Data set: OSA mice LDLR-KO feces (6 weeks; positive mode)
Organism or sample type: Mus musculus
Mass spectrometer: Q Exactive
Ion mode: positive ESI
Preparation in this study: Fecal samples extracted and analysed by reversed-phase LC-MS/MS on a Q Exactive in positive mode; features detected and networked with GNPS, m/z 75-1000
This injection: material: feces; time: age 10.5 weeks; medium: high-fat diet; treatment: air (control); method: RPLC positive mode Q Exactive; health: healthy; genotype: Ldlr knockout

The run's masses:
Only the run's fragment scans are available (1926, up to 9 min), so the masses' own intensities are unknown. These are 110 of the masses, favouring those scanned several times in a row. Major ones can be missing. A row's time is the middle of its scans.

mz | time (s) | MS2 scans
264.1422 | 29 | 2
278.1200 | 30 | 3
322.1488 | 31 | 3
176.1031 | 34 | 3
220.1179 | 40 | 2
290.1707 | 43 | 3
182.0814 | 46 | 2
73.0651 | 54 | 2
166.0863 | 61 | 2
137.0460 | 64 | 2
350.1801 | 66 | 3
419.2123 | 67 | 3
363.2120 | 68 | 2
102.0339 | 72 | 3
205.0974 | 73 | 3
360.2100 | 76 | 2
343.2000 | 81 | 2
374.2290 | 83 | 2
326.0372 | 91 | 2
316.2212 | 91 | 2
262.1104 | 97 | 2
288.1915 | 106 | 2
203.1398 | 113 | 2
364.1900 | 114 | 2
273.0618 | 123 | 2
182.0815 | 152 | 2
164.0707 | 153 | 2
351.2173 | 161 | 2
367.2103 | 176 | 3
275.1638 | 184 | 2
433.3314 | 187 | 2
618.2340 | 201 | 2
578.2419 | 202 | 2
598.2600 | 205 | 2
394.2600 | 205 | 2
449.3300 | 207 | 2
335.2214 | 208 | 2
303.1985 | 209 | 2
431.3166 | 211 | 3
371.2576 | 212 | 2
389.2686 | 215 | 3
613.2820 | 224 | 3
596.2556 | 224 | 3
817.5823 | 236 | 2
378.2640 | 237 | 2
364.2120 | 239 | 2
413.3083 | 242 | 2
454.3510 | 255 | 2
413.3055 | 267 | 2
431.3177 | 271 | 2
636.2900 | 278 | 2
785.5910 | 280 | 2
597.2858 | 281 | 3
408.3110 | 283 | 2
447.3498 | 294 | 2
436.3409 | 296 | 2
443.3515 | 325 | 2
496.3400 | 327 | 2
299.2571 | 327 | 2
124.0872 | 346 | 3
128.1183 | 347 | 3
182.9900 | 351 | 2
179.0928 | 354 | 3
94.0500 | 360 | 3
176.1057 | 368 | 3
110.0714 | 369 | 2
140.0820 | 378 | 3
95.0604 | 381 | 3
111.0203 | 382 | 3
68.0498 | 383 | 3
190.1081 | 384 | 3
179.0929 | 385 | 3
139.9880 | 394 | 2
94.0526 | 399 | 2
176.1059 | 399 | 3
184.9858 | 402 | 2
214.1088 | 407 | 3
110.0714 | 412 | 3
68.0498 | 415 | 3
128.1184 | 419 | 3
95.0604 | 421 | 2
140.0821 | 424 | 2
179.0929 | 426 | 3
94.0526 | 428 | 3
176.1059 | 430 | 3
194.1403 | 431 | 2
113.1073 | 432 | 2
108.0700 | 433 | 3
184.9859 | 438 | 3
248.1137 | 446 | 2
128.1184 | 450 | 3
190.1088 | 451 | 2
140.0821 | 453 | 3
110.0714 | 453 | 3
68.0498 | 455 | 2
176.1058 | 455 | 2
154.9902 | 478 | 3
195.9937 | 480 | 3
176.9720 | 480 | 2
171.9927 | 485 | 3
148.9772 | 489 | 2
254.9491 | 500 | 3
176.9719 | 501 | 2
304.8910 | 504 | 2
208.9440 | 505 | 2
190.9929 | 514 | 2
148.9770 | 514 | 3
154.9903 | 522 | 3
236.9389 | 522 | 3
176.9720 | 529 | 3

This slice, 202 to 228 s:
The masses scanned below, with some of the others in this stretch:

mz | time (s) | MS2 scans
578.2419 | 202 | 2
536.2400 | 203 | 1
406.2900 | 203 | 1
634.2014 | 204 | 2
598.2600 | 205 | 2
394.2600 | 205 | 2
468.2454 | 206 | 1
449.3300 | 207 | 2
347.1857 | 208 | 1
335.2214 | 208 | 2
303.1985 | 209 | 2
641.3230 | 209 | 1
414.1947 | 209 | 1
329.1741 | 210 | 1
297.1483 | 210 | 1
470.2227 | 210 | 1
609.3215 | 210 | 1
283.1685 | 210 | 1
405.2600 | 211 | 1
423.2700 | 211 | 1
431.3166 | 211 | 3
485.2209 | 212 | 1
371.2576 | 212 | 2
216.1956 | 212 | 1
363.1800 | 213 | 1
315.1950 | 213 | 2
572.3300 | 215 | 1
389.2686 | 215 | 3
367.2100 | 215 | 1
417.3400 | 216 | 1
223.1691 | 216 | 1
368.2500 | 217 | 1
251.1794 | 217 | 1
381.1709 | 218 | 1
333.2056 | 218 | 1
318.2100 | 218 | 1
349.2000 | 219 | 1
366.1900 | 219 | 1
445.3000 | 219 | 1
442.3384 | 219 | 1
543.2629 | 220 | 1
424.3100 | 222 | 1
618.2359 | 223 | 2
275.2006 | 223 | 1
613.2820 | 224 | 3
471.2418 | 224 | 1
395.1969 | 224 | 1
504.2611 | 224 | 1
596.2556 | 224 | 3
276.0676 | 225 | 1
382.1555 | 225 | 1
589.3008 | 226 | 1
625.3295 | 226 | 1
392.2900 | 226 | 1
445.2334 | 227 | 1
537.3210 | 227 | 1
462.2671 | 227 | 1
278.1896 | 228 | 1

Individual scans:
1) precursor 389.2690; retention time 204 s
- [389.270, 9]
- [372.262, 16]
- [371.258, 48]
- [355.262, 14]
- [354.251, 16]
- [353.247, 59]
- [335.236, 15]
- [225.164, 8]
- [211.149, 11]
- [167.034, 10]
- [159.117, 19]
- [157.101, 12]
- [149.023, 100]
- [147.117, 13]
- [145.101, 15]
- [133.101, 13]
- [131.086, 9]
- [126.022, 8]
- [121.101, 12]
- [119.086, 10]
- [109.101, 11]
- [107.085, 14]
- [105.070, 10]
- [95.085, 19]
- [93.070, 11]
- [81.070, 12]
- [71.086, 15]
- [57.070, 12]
Ion formula C24H37O4+; adduct and structure open. Estimated probability 1.00.
Peaks:
  389.270 = precursor
  371.258 = C24H35O3+ (H2O lost)
  353.247 = C24H33O2+ (2 H2O lost)
  335.236 = C24H31O+ (3 H2O lost)
  225.164 = C17H21+
  211.149 = C16H19+
  167.034 = C8H7O4+
  159.117 = C12H15+
  157.101 = C12H13+
  149.023 = C8H5O3+
  147.117 = C11H15+
  145.101 = C11H13+
  133.101 = C10H13+
  131.086 = C10H11+
  121.101 = C9H13+
  119.086 = C9H11+
  109.101 = C8H13+
  107.085 = C8H11+
  105.070 = C8H9+
  95.085 = C7H11+
  93.070 = C7H9+
  81.070 = C6H9+
  71.086 = C5H11+
  57.070 = C4H9+

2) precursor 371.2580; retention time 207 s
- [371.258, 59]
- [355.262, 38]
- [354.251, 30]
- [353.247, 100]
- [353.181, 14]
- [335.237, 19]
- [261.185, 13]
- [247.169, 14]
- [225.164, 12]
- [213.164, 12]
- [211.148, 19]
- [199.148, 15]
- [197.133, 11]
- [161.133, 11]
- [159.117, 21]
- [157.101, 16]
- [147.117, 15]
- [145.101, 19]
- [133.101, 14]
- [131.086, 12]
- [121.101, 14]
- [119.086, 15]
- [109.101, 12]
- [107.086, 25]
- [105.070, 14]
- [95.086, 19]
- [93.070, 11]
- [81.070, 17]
Ion formula C24H35O3+; adduct and structure open. Estimated probability 1.00. Class: Steroids and steroid derivatives.
Peaks:
  371.258 = precursor
  353.247 = C24H33O2+ (H2O lost)
  335.237 = C24H31O+ (2 H2O lost)
  261.185 = C17H25O2+
  247.169 = C16H23O2+
  225.164 = C17H21+
  213.164 = C16H21+
  211.148 = C16H19+
  199.148 = C15H19+
  197.133 = C15H17+
  161.133 = C12H17+
  159.117 = C12H15+
  157.101 = C12H13+
  147.117 = C11H15+
  145.101 = C11H13+
  133.101 = C10H13+
  131.086 = C10H11+
  121.101 = C9H13+
  119.086 = C9H11+
  109.101 = C8H13+
  107.086 = C8H11+
  105.070 = C8H9+
  95.086 = C7H11+
  93.070 = C7H9+
  81.070 = C6H9+

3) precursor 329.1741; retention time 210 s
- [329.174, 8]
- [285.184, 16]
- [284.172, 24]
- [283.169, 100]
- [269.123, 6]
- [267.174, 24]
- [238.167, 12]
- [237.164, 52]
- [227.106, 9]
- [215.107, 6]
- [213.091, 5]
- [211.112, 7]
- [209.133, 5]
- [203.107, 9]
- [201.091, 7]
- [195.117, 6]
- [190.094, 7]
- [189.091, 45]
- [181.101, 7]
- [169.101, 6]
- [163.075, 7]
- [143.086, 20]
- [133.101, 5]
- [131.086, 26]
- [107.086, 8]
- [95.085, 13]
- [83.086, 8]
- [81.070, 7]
Ion formula C20H25O4+; adduct and structure open. Estimated probability 1.00.
Peaks:
  329.174 = precursor
  285.184 = C19H25O2+ (CO2 lost)
  283.169 = C19H23O2+ (CH2O2 lost)
  267.174 = C19H23O+ (CH2O3 lost)
  237.164 = C18H21+ (C2H4O4 lost)
  227.106 = C15H15O2+
  215.107 = C14H15O2+
  213.091 = C14H13O2+
  211.112 = C15H15O+
  209.133 = C16H17+
  203.107 = C13H15O2+
  201.091 = C13H13O2+
  195.117 = C15H15+
  189.091 = C12H13O2+
  181.101 = C14H13+
  169.101 = C13H13+
  163.075 = C10H11O2+
  143.086 = C11H11+
  133.101 = C10H13+
  131.086 = C10H11+
  107.086 = C8H11+
  95.085 = C7H11+
  83.086 = C6H11+
  81.070 = C6H9+

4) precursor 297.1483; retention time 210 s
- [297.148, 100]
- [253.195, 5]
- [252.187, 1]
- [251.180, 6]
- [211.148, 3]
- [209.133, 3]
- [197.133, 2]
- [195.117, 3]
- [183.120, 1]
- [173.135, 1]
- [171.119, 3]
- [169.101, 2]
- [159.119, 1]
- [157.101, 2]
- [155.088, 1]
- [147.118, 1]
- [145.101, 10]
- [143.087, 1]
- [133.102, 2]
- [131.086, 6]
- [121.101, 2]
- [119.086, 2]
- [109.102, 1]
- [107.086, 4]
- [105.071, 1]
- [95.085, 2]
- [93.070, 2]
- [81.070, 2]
Tentative composition C19H21O3+. Estimated probability 0.75.
Peaks:
  297.148 = precursor
  211.148 = C16H19+ (C3H2O3 lost)
  209.133 = C16H17+ (C3H4O3 lost)
  197.133 = C15H17+
  195.117 = C15H15+
  169.101 = C13H13+
  157.101 = C12H13+
  145.101 = C11H13+
  133.102 = C10H13+
  131.086 = C10H11+
  121.101 = C9H13+
  119.086 = C9H11+
  109.102 = C8H13+
  107.086 = C8H11+
  105.071 = C8H9+
  95.085 = C7H11+
  93.070 = C7H9+
  81.070 = C6H9+

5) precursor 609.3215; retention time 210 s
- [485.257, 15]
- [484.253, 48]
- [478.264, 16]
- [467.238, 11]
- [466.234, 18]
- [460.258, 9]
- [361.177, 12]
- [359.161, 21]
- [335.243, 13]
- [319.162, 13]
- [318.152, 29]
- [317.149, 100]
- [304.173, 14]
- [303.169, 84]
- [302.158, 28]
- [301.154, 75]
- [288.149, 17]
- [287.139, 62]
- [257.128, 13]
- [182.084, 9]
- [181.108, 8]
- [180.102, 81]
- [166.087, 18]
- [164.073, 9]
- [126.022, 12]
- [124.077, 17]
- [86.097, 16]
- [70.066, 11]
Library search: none. No formula scored well. Small ions: 86.097 C5H12N+, 70.066 C4H8N+. Often a marker: 86.097 (leucine or isoleucine immonium); isomers are possible.

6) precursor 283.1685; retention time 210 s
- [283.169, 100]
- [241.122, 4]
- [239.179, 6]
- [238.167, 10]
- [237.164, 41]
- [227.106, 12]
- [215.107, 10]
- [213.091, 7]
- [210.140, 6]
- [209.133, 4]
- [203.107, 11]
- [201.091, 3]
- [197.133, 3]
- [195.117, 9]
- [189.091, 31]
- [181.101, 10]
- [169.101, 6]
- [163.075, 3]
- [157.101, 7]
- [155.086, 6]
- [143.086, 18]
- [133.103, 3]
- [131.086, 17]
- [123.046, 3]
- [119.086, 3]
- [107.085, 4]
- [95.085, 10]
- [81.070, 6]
Ion formula C19H23O2+; adduct and structure open. Estimated probability 0.90.
Peaks:
  283.169 = precursor
  241.122 = C16H17O2+ (C3H6 lost)
  239.179 = C18H23+ (CO2 lost)
  237.164 = C18H21+ (CH2O2 lost)
  227.106 = C15H15O2+ (C4H8 lost)
  215.107 = C14H15O2+ (C5H8 lost)
  213.091 = C14H13O2+ (C5H10 lost)
  210.140 = C16H18+•
  209.133 = C16H17+ (C3H6O2 lost)
  203.107 = C13H15O2+ (C6H8 lost)
  201.091 = C13H13O2+ (C6H10 lost)
  197.133 = C15H17+ (C4H6O2 lost)
  195.117 = C15H15+ (C4H8O2 lost)
  189.091 = C12H13O2+ (C7H10 lost)
  181.101 = C14H13+
  169.101 = C13H13+
  163.075 = C10H11O2+
  157.101 = C12H13+
  155.086 = C12H11+
  143.086 = C11H11+
  131.086 = C10H11+
  119.086 = C9H11+
  107.085 = C8H11+
  95.085 = C7H11+
  81.070 = C6H9+

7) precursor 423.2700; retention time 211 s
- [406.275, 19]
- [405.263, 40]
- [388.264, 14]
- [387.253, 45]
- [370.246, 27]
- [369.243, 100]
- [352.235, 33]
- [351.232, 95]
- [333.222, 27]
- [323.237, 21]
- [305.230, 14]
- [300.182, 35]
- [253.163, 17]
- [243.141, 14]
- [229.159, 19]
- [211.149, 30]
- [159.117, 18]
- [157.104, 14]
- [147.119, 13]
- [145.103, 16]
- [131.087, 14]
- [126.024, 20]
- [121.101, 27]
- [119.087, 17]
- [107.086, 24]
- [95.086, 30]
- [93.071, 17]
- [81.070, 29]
Ion C24H39O6+, likely [M+H]+ of C24H38O6; structure open. Estimated probability 0.96. Class: Steroids and steroid derivatives.
Peaks:
  405.263 = C24H37O5+ (H2O lost)
  388.264 = C24H36O4+•
  387.253 = C24H35O4+ (2 H2O lost)
  369.243 = C24H33O3+ (3 H2O lost)
  351.232 = C24H31O2+
  333.222 = C24H29O+
  323.237 = C23H31O+
  305.230 = C16H33O5+
  229.159 = C16H21O+
  211.149 = C16H19+
  159.117 = C12H15+
  121.101 = C9H13+
  107.086 = C8H11+
  95.086 = C7H11+
  93.071 = C7H9+
  81.070 = C6H9+
Chance of each structure for C24H38O6 [M+H]+:
  CC(CCC(=O)O)C1CCC2C3C(O)CC4CC(O)CCC4(C)C3C(=O)C(O)C12C: 22%
  CC(CCC(=O)O)C1CCC2C3C(=O)C(O)C4CC(O)CCC4(C)C3CC(O)C12C: 12%
  none of these: 66%

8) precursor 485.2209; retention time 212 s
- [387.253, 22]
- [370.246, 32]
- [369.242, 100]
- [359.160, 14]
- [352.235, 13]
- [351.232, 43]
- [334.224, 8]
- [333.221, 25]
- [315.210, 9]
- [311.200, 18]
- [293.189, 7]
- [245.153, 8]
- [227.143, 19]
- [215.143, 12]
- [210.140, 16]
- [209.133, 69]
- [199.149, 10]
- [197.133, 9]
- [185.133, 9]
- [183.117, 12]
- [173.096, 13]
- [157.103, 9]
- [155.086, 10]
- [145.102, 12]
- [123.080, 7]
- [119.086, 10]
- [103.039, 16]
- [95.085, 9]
Ion C24H37O8S+, likely [M+H]+ of C24H36O8S; structure open.

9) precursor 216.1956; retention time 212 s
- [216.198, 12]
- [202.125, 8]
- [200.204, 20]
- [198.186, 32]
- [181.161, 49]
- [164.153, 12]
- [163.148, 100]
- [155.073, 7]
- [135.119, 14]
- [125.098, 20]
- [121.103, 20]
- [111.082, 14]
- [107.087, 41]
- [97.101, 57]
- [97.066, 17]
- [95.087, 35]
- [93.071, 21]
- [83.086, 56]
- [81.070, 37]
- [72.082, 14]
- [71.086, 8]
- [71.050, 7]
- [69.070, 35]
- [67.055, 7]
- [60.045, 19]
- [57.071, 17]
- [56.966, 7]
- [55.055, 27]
Ion formula C12H26NO2+; adduct and structure open. Estimated probability 1.00.
Peaks:
  216.198 = precursor
  198.186 = C12H24NO+ (H2O lost)
  163.148 = C12H19+ (2 H2O + NH3 lost)
  111.082 = C7H11O+
  107.087 = C8H11+
  97.101 = C7H13+
  97.066 = C6H9O+
  95.087 = C7H11+
  93.071 = C7H9+
  83.086 = C6H11+
  81.070 = C6H9+
  72.082 = C4H10N+
  71.086 = C5H11+
  71.050 = C4H7O+
  69.070 = C5H9+
  67.055 = C5H7+
  60.045 = C2H6NO+
  57.071 = C4H9+
  55.055 = C4H7+

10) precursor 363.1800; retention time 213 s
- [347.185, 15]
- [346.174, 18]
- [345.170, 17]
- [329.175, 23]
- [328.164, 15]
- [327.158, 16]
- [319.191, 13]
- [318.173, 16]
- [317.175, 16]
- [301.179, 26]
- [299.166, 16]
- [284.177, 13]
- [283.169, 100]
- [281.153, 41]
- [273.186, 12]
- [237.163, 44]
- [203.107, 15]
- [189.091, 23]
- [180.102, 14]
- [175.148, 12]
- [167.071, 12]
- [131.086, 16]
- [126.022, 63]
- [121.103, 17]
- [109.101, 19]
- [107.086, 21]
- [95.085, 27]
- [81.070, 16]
Ion C20H27O6+, likely [M+H]+ of C20H26O6; structure open. Estimated probability 0.86.
Peaks:
  345.170 = C20H25O5+ (H2O lost)
  327.158 = C20H23O4+ (2 H2O lost)
  319.191 = C19H27O4+ (CO2 lost)
  317.175 = C19H25O4+ (CH2O2 lost)
  301.179 = C19H25O3+ (CH2O3 lost)
  299.166 = C19H23O3+ (CH2O2 + H2O lost)
  284.177 = C19H24O2+•
  283.169 = C19H23O2+ (CH4O4 lost)
  281.153 = C19H21O2+
  273.186 = C18H25O2+ (C2H2O4 lost)
  237.163 = C18H21+
  203.107 = C13H15O2+
  189.091 = C12H13O2+
  175.148 = C13H19+
  167.071 = C9H11O3+
  131.086 = C10H11+
  109.101 = C8H13+
  107.086 = C8H11+
  95.085 = C7H11+
  81.070 = C6H9+

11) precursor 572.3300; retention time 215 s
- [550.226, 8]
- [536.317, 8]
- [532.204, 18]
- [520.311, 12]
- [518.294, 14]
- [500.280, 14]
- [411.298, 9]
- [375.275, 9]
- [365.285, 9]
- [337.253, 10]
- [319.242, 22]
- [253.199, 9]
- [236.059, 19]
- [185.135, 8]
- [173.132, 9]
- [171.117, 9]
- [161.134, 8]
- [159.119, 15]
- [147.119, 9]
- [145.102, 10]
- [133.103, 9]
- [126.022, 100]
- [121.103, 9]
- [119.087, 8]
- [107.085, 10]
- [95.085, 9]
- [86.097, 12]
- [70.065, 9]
Tentative composition C29H50NO8S+. This scan alone may not settle the call. Estimated probability 0.65.
Peaks:
  518.294 = C29H44NO5S+ (3 H2O lost)
  411.298 = C20H43O8+
  253.199 = C16H29S+
  236.059 = C8H14NO5S+
  185.135 = C11H21S+
  173.132 = C13H17+
  171.117 = C13H15+
  145.102 = C11H13+
  126.022 = C2H8NO3S+
  107.085 = C8H11+
  95.085 = C7H11+
  86.097 = C5H12N+
  70.065 = C4H8N+

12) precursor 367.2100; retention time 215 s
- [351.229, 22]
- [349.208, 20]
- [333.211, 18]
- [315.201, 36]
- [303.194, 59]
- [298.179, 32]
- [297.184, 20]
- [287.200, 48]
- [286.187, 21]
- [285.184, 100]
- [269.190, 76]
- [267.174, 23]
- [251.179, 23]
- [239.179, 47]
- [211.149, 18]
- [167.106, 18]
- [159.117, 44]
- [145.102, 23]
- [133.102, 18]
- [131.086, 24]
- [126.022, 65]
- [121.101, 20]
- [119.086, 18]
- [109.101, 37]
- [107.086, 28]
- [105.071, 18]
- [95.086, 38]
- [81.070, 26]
Ion C20H31O6+, likely [M+H]+ of C20H30O6; structure open. Estimated probability 0.78.
Peaks:
  303.194 = C19H27O3+ (CH2O2 + H2O lost)
  298.179 = C16H26O5+•
  287.200 = C19H27O2+ (CH4O4 lost)
  285.184 = C19H25O2+
  269.190 = C19H25O+
  267.174 = C19H23O+
  251.179 = C19H23+
  239.179 = C18H23+
  167.106 = C10H15O2+
  159.117 = C12H15+
  145.102 = C11H13+
  133.102 = C10H13+
  131.086 = C10H11+
  121.101 = C9H13+
  119.086 = C9H11+
  109.101 = C8H13+
  107.086 = C8H11+
  105.071 = C8H9+
  95.086 = C7H11+
  81.070 = C6H9+

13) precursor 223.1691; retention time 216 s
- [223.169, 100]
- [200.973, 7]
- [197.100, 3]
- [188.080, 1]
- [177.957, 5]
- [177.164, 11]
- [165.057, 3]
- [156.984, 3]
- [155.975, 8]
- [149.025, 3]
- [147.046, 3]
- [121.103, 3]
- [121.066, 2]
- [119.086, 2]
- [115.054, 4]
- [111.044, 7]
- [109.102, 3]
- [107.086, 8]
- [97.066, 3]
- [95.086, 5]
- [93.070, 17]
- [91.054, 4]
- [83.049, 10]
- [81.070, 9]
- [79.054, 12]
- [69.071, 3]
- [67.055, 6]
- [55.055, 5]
Ion C14H23O2+, likely [M+H]+ of C14H22O2; structure open. Estimated probability 0.71.
Peaks:
  223.169 = precursor
  177.164 = C13H21+ (CH2O2 lost)
  121.103 = C9H13+
  121.066 = C8H9O+
  119.086 = C9H11+
  115.054 = C9H7+
  111.044 = C6H7O2+
  109.102 = C8H13+
  107.086 = C8H11+
  97.066 = C6H9O+
  95.086 = C7H11+
  93.070 = C7H9+
  91.054 = C7H7+
  83.049 = C5H7O+
  81.070 = C6H9+
  79.054 = C6H7+
  69.071 = C5H9+
  67.055 = C5H7+
  55.055 = C4H7+

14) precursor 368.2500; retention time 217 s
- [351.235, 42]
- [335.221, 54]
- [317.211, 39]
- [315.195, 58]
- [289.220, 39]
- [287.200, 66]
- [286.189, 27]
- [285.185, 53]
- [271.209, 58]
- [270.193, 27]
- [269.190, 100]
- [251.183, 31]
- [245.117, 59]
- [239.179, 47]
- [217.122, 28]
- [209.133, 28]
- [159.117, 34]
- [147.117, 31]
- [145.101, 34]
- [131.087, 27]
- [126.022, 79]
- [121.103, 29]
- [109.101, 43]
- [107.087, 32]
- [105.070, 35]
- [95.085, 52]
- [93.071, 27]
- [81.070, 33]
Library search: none. No formula scored well. Small ions: 159.117 C12H15+, 147.117 C11H15+, 145.101 C11H13+, 109.101 C8H13+, 107.087 C8H11+, 105.070 C8H9+, 95.085 C7H11+, 93.071 C7H9+, 81.070 C6H9+.

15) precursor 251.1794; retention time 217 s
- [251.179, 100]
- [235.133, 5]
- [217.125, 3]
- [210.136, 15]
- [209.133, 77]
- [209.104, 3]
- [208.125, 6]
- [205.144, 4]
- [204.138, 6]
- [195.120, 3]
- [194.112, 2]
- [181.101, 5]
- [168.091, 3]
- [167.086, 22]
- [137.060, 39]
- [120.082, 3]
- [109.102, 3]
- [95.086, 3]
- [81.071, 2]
Tentative composition C19H23+. May be an in-source fragment. Estimated probability 0.84.
Peaks:
  251.179 = precursor
  209.133 = C16H17+ (C3H6 lost)
  181.101 = C14H13+ (C5H10 lost)
  167.086 = C13H11+ (C6H12 lost)

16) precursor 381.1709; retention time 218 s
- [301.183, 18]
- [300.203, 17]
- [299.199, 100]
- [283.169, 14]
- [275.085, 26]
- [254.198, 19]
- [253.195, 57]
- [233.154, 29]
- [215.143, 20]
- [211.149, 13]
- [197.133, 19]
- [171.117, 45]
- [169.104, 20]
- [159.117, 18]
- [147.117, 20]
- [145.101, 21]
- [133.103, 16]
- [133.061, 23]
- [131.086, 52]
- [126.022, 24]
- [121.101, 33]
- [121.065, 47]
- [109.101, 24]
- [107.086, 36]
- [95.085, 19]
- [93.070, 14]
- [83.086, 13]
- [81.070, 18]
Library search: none. No formula scored well. Small ions: 171.117 C13H15+, 159.117 C12H15+, 147.117 C11H15+, 145.101 C11H13+, 131.086 C10H11+, 121.101 C9H13+, 109.101 C8H13+, 107.086 C8H11+, 95.085 C7H11+, 93.070 C7H9+, 83.086 C6H11+, 81.070 C6H9+.

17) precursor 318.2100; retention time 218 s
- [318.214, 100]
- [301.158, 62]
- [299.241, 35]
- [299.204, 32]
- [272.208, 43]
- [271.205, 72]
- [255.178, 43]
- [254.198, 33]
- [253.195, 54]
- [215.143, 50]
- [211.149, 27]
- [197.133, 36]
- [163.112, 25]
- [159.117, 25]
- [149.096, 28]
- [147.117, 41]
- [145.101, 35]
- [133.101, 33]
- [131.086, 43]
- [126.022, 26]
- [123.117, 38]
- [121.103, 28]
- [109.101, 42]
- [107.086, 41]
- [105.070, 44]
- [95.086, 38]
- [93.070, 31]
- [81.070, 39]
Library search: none. No formula scored well. Small ions: 123.117 C9H15+, 109.101 C8H13+, 107.086 C8H11+, 105.070 C8H9+, 95.086 C7H11+, 93.070 C7H9+, 81.070 C6H9+.

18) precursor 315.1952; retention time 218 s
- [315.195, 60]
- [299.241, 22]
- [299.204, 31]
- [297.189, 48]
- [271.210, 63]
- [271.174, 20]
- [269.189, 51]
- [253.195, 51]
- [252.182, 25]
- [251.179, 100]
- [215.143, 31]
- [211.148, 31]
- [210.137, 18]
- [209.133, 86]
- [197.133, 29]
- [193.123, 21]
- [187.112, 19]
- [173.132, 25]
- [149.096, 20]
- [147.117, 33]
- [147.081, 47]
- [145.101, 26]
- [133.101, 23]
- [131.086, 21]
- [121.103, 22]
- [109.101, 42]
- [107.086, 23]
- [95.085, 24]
Ion formula C20H27O3+; adduct and structure open. Estimated probability 1.00.
Peaks:
  315.195 = precursor
  269.189 = C19H25O+ (CH2O2 lost)
  253.195 = C19H25+ (CH2O3 lost)
  251.179 = C19H23+ (CH2O2 + H2O lost)
  215.143 = C15H19O+
  211.148 = C16H19+
  209.133 = C16H17+
  197.133 = C15H17+
  193.123 = C12H17O2+
  187.112 = C13H15O+
  173.132 = C13H17+
  149.096 = C10H13O+
  147.117 = C11H15+
  147.081 = C10H11O+
  145.101 = C11H13+
  133.101 = C10H13+
  131.086 = C10H11+
  109.101 = C8H13+
  107.086 = C8H11+
  95.085 = C7H11+
Chance of each structure for C20H26O3 [M+H]+:
  CC(C)c1ccc2c(c1)C(=O)CC1C(C)(C(=O)O)CCCC21C: 11%
  none of these: 89%

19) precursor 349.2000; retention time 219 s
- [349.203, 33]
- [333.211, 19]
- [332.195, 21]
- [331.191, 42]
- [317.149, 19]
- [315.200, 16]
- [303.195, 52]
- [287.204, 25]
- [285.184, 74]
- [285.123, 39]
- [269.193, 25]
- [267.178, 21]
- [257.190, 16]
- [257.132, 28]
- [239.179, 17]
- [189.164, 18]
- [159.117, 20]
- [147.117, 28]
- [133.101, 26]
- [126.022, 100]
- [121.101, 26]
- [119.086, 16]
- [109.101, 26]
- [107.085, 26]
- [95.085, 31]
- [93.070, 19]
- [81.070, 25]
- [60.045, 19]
Comes out with scan 12, and the two masses fit one molecule, C20H30O6, as [M+H]+ there and [M+H-H2O]+ here. The ion is then C20H29O5+.
Peaks:
  349.203 = precursor
  331.191 = C20H27O4+ (H2O lost)
  303.195 = C19H27O3+ (CH2O2 lost)
  285.184 = C19H25O2+ (CH2O2 + H2O lost)
  257.190 = C18H25O+ (C2H4O4 lost)
  239.179 = C18H23+
  189.164 = C14H21+
  159.117 = C12H15+
  147.117 = C11H15+
  133.101 = C10H13+
  121.101 = C9H13+
  119.086 = C9H11+
  109.101 = C8H13+
  107.085 = C8H11+
  95.085 = C7H11+
  93.070 = C7H9+
  81.070 = C6H9+

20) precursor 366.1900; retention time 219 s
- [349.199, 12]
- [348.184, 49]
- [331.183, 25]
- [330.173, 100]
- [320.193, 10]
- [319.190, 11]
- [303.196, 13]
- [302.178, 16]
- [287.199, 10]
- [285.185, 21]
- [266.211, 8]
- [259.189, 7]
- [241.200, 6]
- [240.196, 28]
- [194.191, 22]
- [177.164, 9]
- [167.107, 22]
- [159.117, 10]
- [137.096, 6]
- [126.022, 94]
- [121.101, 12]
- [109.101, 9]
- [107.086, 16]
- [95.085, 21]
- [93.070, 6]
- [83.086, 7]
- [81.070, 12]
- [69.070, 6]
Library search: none. No formula scored well. Small ions: 159.117 C12H15+, 121.101 C9H13+, 109.101 C8H13+, 107.086 C8H11+, 95.085 C7H11+, 93.070 C7H9+, 83.086 C6H11+, 81.070 C6H9+, 69.070 C5H9+.

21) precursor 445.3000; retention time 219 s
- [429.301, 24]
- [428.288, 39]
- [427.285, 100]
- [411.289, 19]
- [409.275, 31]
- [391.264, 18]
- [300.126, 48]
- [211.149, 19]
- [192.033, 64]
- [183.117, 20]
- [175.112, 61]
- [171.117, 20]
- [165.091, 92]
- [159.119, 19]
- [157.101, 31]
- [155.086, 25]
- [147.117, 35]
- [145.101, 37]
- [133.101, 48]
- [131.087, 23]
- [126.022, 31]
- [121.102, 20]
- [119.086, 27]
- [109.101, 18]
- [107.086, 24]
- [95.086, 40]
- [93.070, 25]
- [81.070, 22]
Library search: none. No formula scored well. Small ions: 171.117 C13H15+, 157.101 C12H13+, 155.086 C12H11+, 147.117 C11H15+, 145.101 C11H13+, 133.101 C10H13+, 121.102 C9H13+, 119.086 C9H11+, 109.101 C8H13+, 107.086 C8H11+, 95.086 C7H11+, 93.070 C7H9+, 81.070 C6H9+.

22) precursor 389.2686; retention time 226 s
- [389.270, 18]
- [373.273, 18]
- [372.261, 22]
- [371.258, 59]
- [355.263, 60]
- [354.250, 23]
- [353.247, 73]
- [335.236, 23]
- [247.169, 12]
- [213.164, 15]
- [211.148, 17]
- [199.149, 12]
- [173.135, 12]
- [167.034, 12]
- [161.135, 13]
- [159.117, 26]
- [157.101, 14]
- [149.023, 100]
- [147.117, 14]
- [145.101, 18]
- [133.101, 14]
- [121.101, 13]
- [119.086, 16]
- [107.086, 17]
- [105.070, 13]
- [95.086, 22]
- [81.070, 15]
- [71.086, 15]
Ion formula C24H37O4+; adduct and structure open. Estimated probability 1.00. Class: Steroids and steroid derivatives. May be an in-source fragment.
Peaks:
  389.270 = precursor
  371.258 = C24H35O3+ (H2O lost)
  353.247 = C24H33O2+ (2 H2O lost)
  335.236 = C24H31O+ (3 H2O lost)
  247.169 = C16H23O2+
  213.164 = C16H21+
  211.148 = C16H19+
  199.149 = C15H19+
  167.034 = C8H7O4+
  159.117 = C12H15+
  157.101 = C12H13+
  149.023 = C8H5O3+
  147.117 = C11H15+
  145.101 = C11H13+
  133.101 = C10H13+
  121.101 = C9H13+
  119.086 = C9H11+
  107.086 = C8H11+
  105.070 = C8H9+
  95.086 = C7H11+
  81.070 = C6H9+
  71.086 = C5H11+

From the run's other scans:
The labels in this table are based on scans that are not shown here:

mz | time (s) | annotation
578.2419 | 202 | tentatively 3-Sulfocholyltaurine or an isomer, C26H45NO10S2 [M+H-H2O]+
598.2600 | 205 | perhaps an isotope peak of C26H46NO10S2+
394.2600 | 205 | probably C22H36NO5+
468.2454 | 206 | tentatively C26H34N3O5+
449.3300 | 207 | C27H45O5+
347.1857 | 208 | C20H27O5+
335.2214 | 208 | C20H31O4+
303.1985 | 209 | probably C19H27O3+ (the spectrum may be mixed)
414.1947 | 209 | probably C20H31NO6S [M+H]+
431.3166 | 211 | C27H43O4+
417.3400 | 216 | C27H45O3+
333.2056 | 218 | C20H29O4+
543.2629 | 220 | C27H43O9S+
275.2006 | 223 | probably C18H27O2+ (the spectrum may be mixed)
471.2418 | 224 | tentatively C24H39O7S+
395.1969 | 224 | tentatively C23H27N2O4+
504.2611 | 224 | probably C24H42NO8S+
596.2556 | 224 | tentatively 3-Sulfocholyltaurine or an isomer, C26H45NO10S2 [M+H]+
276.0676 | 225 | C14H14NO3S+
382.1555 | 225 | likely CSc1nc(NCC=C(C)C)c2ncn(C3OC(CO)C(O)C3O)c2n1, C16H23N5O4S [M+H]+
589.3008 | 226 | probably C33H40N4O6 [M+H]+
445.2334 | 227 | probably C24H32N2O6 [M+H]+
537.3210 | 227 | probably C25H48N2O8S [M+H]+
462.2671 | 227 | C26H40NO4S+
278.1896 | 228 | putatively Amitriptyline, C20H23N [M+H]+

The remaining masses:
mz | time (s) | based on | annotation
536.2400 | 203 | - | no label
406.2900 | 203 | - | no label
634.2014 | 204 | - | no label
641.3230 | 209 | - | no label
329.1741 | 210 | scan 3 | C20H25O4+
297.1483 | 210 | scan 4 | tentatively C19H21O3+
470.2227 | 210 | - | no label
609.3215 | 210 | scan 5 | no label
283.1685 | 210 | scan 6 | C19H23O2+
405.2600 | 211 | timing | probably [M+H-H2O]+ of the molecule that gives 423.2700 (C24H38O6)
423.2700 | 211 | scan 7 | probably C24H38O6 [M+H]+
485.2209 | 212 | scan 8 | probably C24H36O8S [M+H]+
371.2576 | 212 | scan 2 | C24H35O3+
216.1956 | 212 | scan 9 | C12H26NO2+
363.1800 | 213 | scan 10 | probably C20H26O6 [M+H]+
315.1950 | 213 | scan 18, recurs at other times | C20H27O3+ (perhaps background, or a peak's tail)
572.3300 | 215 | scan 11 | tentatively C29H50NO8S+
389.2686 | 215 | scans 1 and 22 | C24H37O4+
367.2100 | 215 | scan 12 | probably C20H30O6 [M+H]+
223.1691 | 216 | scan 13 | probably C14H22O2 [M+H]+
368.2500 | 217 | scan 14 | no label
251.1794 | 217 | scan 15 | tentatively C19H23+
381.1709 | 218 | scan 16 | no label
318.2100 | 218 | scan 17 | no label
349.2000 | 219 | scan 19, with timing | probably [M+H-H2O]+ of the molecule that gives 367.2100 (C20H30O6)
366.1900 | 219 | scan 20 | no label
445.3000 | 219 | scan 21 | no label
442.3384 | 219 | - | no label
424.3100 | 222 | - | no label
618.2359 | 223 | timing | probably [M+Na]+ of the molecule that gives 596.2556 (tentatively 3-Sulfocholyltaurine or an isomer)
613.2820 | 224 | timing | probably [M+NH4]+ of the molecule that gives 596.2556 (tentatively 3-Sulfocholyltaurine or an isomer)
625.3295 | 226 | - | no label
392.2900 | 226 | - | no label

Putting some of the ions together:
- At 211 s, 2 masses probably come from one molecule, C24H38O6: 423.2700 [M+H]+ and 405.2600 [M+H-H2O]+.
- At 215 s, 2 masses probably come from one molecule, C20H30O6: 367.2100 [M+H]+ and 349.2000 [M+H-H2O]+.
- At 224 s, 3 masses probably come from one molecule, tentatively 3-Sulfocholyltaurine or an isomer (C26H45NO10S2): 596.2556 [M+H]+, 618.2359 [M+Na]+ and 613.2820 [M+NH4]+.